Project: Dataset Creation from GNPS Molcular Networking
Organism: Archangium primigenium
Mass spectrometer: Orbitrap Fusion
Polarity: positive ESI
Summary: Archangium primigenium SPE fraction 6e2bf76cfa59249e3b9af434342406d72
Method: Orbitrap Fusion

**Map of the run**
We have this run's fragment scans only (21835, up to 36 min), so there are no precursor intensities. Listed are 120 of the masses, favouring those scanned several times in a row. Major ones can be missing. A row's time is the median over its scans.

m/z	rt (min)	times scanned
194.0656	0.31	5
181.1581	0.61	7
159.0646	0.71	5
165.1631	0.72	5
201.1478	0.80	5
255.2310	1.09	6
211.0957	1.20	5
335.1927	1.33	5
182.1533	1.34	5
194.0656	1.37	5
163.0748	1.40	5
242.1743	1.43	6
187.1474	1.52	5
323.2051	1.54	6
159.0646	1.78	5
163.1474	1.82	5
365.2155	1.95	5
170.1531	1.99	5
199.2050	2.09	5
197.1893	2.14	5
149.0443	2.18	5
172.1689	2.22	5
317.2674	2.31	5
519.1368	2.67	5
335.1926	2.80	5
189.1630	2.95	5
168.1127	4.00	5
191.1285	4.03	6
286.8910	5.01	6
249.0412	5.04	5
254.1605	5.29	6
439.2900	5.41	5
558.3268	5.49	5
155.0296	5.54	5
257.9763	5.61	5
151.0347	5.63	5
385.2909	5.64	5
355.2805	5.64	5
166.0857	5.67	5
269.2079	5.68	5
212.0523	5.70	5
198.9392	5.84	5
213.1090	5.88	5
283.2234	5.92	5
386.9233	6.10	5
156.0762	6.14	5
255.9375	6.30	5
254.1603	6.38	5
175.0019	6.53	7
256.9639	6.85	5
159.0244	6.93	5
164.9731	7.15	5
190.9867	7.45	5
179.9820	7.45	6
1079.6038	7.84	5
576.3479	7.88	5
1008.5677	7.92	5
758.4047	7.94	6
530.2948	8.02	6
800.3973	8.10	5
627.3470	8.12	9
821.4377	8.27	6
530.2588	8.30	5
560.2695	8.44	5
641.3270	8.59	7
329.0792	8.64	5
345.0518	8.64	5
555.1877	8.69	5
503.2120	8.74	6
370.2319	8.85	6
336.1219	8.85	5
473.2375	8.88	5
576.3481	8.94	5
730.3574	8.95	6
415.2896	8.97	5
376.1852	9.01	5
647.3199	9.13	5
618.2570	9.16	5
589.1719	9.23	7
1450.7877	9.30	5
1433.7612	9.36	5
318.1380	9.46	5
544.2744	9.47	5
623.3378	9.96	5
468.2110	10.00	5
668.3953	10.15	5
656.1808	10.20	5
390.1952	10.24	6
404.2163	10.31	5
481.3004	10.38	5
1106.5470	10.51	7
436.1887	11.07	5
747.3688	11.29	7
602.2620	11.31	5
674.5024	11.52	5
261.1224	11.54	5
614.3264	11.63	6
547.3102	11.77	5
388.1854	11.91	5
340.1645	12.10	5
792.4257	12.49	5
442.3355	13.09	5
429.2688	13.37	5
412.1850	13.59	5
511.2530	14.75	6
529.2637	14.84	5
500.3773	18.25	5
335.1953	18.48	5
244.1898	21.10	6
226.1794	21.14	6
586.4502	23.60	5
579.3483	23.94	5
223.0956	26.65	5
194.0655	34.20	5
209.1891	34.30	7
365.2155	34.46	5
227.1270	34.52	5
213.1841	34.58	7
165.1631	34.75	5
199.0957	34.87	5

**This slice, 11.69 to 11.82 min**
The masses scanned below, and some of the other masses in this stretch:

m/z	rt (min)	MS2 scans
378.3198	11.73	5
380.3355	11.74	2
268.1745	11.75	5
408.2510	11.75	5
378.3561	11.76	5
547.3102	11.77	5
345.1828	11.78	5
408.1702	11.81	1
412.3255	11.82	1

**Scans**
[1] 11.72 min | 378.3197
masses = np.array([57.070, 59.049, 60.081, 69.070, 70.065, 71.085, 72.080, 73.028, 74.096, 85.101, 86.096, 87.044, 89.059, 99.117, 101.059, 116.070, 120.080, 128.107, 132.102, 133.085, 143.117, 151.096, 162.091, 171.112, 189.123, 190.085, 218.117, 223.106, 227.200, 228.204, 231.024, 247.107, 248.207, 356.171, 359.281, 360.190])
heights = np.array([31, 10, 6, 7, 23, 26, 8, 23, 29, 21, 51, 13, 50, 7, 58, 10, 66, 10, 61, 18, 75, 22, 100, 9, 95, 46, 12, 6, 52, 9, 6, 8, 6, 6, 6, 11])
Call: Tentative composition C20H44NO5+. Estimated probability 0.82.
Annotated peaks: m/z 57.070 C4H9+ | m/z 59.049 C3H7O+ | m/z 69.070 C5H9+ | m/z 71.085 C5H11+ | m/z 73.028 C3H5O2+ | m/z 85.101 C6H13+ | m/z 87.044 C4H7O2+ | m/z 99.117 C7H15+ | m/z 101.059 C5H9O2+ | m/z 151.096 C6H15O4+

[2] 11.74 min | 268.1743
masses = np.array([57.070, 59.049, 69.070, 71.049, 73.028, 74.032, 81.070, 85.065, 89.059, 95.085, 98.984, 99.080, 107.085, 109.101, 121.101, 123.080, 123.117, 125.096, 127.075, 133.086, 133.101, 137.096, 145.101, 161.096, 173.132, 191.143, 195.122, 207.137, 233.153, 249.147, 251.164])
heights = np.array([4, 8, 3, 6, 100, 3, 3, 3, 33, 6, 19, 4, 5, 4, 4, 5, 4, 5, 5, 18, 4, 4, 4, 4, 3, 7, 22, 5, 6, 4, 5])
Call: Ion C11H26NO6+, likely [M+NH4]+ of C11H22O6; structure open. Estimated probability 0.97.
Annotated peaks: m/z 59.049 C3H7O+ | m/z 71.049 C4H7O+ | m/z 73.028 C3H5O2+ | m/z 89.059 C4H9O2+ | m/z 95.085 C7H11+ | m/z 107.085 C8H11+ | m/z 109.101 C8H13+ | m/z 123.080 C8H11O+ | m/z 123.117 C9H15+ | m/z 125.096 C8H13O+ | m/z 127.075 C7H11O2+ | m/z 133.086 C6H13O3+ | m/z 195.122 C8H19O5+ (loss of C3H7NO)

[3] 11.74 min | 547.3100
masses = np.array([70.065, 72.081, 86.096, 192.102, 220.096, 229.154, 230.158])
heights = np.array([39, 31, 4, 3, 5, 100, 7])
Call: The ion is C28H43N4O7+. Estimated probability 0.95.
Annotated peaks: m/z 70.065 C4H8N+ | m/z 72.081 C4H10N+ | m/z 220.096 C12H14NO3+ | m/z 229.154 C11H21N2O3+

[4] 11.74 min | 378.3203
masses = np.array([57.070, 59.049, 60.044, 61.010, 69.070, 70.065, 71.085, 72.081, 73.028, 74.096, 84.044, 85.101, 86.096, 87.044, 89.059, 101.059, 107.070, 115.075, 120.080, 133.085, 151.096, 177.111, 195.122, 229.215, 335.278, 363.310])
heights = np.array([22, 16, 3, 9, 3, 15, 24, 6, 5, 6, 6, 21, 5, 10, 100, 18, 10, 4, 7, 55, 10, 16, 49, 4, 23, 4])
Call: The ion is C20H44NO5+. Estimated probability 0.99. Likely class: Organooxygen compounds.
Annotated peaks: m/z 57.070 C4H9+ | m/z 59.049 C3H7O+ | m/z 71.085 C5H11+ | m/z 73.028 C3H5O2+ | m/z 85.101 C6H13+ | m/z 87.044 C4H7O2+ | m/z 101.059 C5H9O2+ | m/z 107.070 C4H11O3+ | m/z 115.075 C6H11O2+ | m/z 151.096 C6H15O4+ | m/z 195.122 C8H19O5+ | m/z 335.278 C18H39O5+ (loss of C2H5N)

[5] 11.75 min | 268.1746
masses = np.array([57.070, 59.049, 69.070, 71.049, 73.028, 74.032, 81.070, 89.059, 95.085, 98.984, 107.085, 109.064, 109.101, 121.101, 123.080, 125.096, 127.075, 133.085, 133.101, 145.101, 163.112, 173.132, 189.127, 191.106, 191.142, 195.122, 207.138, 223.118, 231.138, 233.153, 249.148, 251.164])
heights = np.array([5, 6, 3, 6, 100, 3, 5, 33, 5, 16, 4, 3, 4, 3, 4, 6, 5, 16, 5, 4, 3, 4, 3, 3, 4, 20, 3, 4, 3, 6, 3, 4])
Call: Ion C11H26NO6+, likely [M+NH4]+ of C11H22O6; structure open. Estimated probability 0.97.
Annotated peaks: m/z 57.070 C4H9+ | m/z 59.049 C3H7O+ | m/z 71.049 C4H7O+ | m/z 73.028 C3H5O2+ | m/z 81.070 C6H9+ | m/z 89.059 C4H9O2+ | m/z 95.085 C7H11+ | m/z 109.101 C8H13+ | m/z 125.096 C8H13O+ | m/z 127.075 C7H11O2+ | m/z 133.085 C6H13O3+ | m/z 133.101 C10H13+ | m/z 195.122 C8H19O5+ (loss of C3H7NO) | m/z 223.118 C9H19O6+ (loss of C2H7N)

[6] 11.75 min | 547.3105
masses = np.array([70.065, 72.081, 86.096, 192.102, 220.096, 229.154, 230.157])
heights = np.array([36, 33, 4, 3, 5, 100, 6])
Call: The ion is C28H43N4O7+. Estimated probability 0.95.
Annotated peaks: m/z 70.065 C4H8N+ | m/z 72.081 C4H10N+ | m/z 86.096 C5H12N+ | m/z 220.096 C12H14NO3+ | m/z 229.154 C11H21N2O3+

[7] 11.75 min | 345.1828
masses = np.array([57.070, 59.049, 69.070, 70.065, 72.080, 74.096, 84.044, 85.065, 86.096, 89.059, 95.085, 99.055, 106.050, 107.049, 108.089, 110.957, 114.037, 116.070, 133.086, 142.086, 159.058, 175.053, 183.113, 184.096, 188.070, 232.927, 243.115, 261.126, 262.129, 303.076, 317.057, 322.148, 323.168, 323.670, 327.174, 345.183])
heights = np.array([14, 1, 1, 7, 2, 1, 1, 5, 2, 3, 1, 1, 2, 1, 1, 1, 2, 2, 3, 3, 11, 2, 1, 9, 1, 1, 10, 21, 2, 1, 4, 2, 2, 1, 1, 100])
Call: Tentative composition C16H29N2O4S+. Estimated probability 0.52.
Annotated peaks: m/z 57.070 C4H9+ | m/z 59.049 C3H7O+ | m/z 69.070 C5H9+ | m/z 70.065 C4H8N+ | m/z 72.080 C4H10N+ | m/z 74.096 C4H12N+ | m/z 84.044 C4H6NO+ | m/z 85.065 C5H9O+ | m/z 86.096 C5H12N+ | m/z 95.085 C7H11+ | m/z 99.055 C4H7N2O+ | m/z 106.050 C3H8NO3+ | m/z 107.049 C7H7O+ | m/z 114.037 C5H8NS+ | m/z 116.070 C5H10NO2+ | m/z 142.086 C7H12NO2+ | m/z 159.058 C6H11N2OS+ | m/z 183.113 C9H15N2O2+ | m/z 184.096 C9H14NO3+ | m/z 188.070 C11H10NO2+ | m/z 243.115 C11H19N2O2S+ | m/z 261.126 C11H21N2O3S+ (loss of C5H8O) | m/z 345.183 C16H29N2O4S+ (precursor)

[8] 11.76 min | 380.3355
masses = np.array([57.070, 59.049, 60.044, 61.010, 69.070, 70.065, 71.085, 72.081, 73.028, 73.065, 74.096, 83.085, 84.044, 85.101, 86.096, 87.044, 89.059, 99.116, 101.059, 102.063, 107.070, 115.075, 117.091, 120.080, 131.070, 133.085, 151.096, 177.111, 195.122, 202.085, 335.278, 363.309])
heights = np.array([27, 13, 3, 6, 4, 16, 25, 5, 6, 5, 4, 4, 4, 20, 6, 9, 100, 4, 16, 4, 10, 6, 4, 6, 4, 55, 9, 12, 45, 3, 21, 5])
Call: The ion is C20H46NO5+. Estimated probability 1.00. Likely class: Organooxygen compounds.
Annotated peaks: m/z 57.070 C4H9+ | m/z 59.049 C3H7O+ | m/z 71.085 C5H11+ | m/z 73.028 C3H5O2+ | m/z 73.065 C4H9O+ | m/z 85.101 C6H13+ | m/z 87.044 C4H7O2+ | m/z 99.116 C7H15+ | m/z 101.059 C5H9O2+ | m/z 107.070 C4H11O3+ | m/z 115.075 C6H11O2+ | m/z 117.091 C6H13O2+ | m/z 131.070 C6H11O3+ | m/z 151.096 C6H15O4+ | m/z 195.122 C8H19O5+ | m/z 335.278 C18H39O5+ (loss of C2H7N) | m/z 363.309 C20H43O5+ (loss of NH3)

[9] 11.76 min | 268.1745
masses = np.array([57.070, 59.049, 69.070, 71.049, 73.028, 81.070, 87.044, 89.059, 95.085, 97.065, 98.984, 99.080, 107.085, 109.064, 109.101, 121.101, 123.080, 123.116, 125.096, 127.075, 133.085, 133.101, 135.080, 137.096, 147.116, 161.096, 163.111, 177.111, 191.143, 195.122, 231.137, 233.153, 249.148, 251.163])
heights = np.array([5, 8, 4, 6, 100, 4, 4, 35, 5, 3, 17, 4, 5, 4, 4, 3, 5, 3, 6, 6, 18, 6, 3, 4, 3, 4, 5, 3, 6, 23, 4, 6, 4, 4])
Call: Ion C11H26NO6+, likely [M+NH4]+ of C11H22O6; structure open. Estimated probability 0.98.
Annotated peaks: m/z 57.070 C4H9+ | m/z 59.049 C3H7O+ | m/z 69.070 C5H9+ | m/z 71.049 C4H7O+ | m/z 73.028 C3H5O2+ | m/z 81.070 C6H9+ | m/z 89.059 C4H9O2+ | m/z 95.085 C7H11+ | m/z 99.080 C6H11O+ | m/z 107.085 C8H11+ | m/z 109.101 C8H13+ | m/z 123.080 C8H11O+ | m/z 125.096 C8H13O+ | m/z 127.075 C7H11O2+ | m/z 133.085 C6H13O3+ | m/z 133.101 C10H13+ | m/z 195.122 C8H19O5+ (loss of C3H7NO)

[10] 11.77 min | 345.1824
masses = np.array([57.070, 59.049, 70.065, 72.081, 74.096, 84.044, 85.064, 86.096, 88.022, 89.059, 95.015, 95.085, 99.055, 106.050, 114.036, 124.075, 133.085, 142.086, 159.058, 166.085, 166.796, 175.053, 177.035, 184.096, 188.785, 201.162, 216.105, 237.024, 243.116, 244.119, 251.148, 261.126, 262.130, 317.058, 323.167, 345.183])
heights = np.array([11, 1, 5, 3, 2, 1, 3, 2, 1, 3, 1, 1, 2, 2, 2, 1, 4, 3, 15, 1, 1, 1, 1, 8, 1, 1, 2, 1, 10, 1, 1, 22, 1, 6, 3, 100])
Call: Tentative composition C16H29N2O4S+. Estimated probability 0.52.
Annotated peaks: m/z 57.070 C4H9+ | m/z 59.049 C3H7O+ | m/z 70.065 C4H8N+ | m/z 72.081 C4H10N+ | m/z 74.096 C4H12N+ | m/z 84.044 C4H6NO+ | m/z 85.064 C5H9O+ | m/z 86.096 C5H12N+ | m/z 88.022 C3H6NS+ | m/z 95.015 C2H7O2S+ | m/z 95.085 C7H11+ | m/z 99.055 C4H7N2O+ | m/z 106.050 C3H8NO3+ | m/z 114.036 C5H8NS+ | m/z 124.075 C7H10NO+ | m/z 142.086 C7H12NO2+ | m/z 159.058 C6H11N2OS+ | m/z 166.085 C9H12NO2+ | m/z 184.096 C9H14NO3+ | m/z 201.162 C15H21+ | m/z 216.105 C10H18NO2S+ | m/z 243.116 C11H19N2O2S+ | m/z 261.126 C11H21N2O3S+ (loss of C5H8O) | m/z 345.183 C16H29N2O4S+ (precursor)

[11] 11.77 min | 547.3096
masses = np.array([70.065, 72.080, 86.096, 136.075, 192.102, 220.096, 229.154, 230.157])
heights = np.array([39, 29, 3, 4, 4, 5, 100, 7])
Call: The ion is C28H43N4O7+. Estimated probability 0.95.
Annotated peaks: m/z 70.065 C4H8N+ | m/z 72.080 C4H10N+ | m/z 136.075 C8H10NO+ | m/z 220.096 C12H14NO3+ | m/z 229.154 C11H21N2O3+

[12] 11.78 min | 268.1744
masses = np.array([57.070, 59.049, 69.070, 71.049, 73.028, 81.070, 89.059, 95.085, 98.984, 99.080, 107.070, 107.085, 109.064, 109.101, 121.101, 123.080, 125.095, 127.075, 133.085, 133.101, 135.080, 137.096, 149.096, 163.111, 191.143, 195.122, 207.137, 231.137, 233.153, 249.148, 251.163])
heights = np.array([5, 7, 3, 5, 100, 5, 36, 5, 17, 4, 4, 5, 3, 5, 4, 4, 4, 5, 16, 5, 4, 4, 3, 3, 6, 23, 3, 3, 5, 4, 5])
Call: Ion C11H26NO6+, likely [M+NH4]+ of C11H22O6; structure open. Estimated probability 0.98.
Annotated peaks: m/z 57.070 C4H9+ | m/z 59.049 C3H7O+ | m/z 71.049 C4H7O+ | m/z 73.028 C3H5O2+ | m/z 81.070 C6H9+ | m/z 89.059 C4H9O2+ | m/z 95.085 C7H11+ | m/z 99.080 C6H11O+ | m/z 107.085 C8H11+ | m/z 109.101 C8H13+ | m/z 123.080 C8H11O+ | m/z 125.095 C8H13O+ | m/z 127.075 C7H11O2+ | m/z 133.085 C6H13O3+ | m/z 133.101 C10H13+ | m/z 195.122 C8H19O5+ (loss of C3H7NO)

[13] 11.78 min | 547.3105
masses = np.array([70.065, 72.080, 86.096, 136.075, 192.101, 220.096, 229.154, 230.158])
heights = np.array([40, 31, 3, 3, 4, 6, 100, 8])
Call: The ion is C28H43N4O7+. Estimated probability 0.95.
Annotated peaks: m/z 70.065 C4H8N+ | m/z 72.080 C4H10N+ | m/z 192.101 C11H14NO2+ | m/z 220.096 C12H14NO3+ | m/z 229.154 C11H21N2O3+

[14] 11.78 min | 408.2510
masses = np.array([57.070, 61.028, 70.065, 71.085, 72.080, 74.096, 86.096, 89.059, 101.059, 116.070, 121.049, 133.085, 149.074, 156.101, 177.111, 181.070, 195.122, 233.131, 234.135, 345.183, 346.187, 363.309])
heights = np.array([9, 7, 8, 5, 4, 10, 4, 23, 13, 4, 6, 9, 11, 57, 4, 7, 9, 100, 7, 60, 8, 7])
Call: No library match. Formula candidates: C26H34NO3+, score 0.16. By mass alone: 156.101 C8H14NO2+, 133.085 C6H13O3+, 121.049 C4H9O4+, 101.059 C5H9O2+, 89.059 C4H9O2+, 74.096 C4H12N+, 70.065 C4H8N+, 61.028 C2H5O2+, 57.070 C4H9+. Commonly read as 89.059 (polyethylene glycol unit), though other structures fit.

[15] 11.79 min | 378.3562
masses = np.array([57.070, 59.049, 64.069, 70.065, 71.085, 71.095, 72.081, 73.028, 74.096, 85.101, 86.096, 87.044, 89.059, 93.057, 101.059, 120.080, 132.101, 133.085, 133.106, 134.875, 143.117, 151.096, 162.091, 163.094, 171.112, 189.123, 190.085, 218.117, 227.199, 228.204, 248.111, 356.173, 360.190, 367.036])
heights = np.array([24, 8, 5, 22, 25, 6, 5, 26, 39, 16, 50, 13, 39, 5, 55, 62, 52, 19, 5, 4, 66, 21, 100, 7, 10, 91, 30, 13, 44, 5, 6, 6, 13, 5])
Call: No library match. No formula scored well. By mass alone: 171.112 C8H15N2O2+, 151.096 C6H15O4+, 143.117 C7H15N2O+, 133.085 C6H13O3+, 132.101 C6H14NO2+, 120.080 C8H10N+, 101.059 C5H9O2+, 89.059 C4H9O2+, 87.044 C4H7O2+, 86.096 C5H12N+, 85.101 C6H13+, 74.096 C4H12N+, 73.028 C3H5O2+, 72.081 C4H10N+, 71.085 C5H11+, 70.065 C4H8N+, 59.049 C3H7O+, 57.070 C4H9+. Commonly read as 133.085 (polyethylene glycol unit), 120.080 (phenylalanine immonium), 89.059 (polyethylene glycol unit), though other structures fit.

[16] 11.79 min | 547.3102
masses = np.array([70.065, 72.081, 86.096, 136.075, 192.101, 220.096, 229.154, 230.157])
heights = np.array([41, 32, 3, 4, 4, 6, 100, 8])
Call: The ion is C28H43N4O7+. Estimated probability 0.95.
Annotated peaks: m/z 70.065 C4H8N+ | m/z 72.081 C4H10N+ | m/z 136.075 C8H10NO+ | m/z 192.101 C11H14NO2+ | m/z 220.096 C12H14NO3+ | m/z 229.154 C11H21N2O3+

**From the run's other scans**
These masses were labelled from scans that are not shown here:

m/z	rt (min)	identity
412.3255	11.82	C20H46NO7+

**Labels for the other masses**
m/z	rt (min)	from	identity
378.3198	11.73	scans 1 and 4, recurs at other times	tentatively C20H44NO5+ (perhaps background, or a peak's tail)
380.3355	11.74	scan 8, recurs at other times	C20H46NO5+ (perhaps background, or a peak's tail)
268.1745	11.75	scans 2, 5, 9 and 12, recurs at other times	probably C11H22O6 [M+NH4]+ (perhaps background, or a peak's tail)
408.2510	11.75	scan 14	unknown
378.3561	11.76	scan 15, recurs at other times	unknown (perhaps background, or a peak's tail)
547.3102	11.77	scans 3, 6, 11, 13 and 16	C28H43N4O7+
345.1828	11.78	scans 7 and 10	tentatively C16H29N2O4S+
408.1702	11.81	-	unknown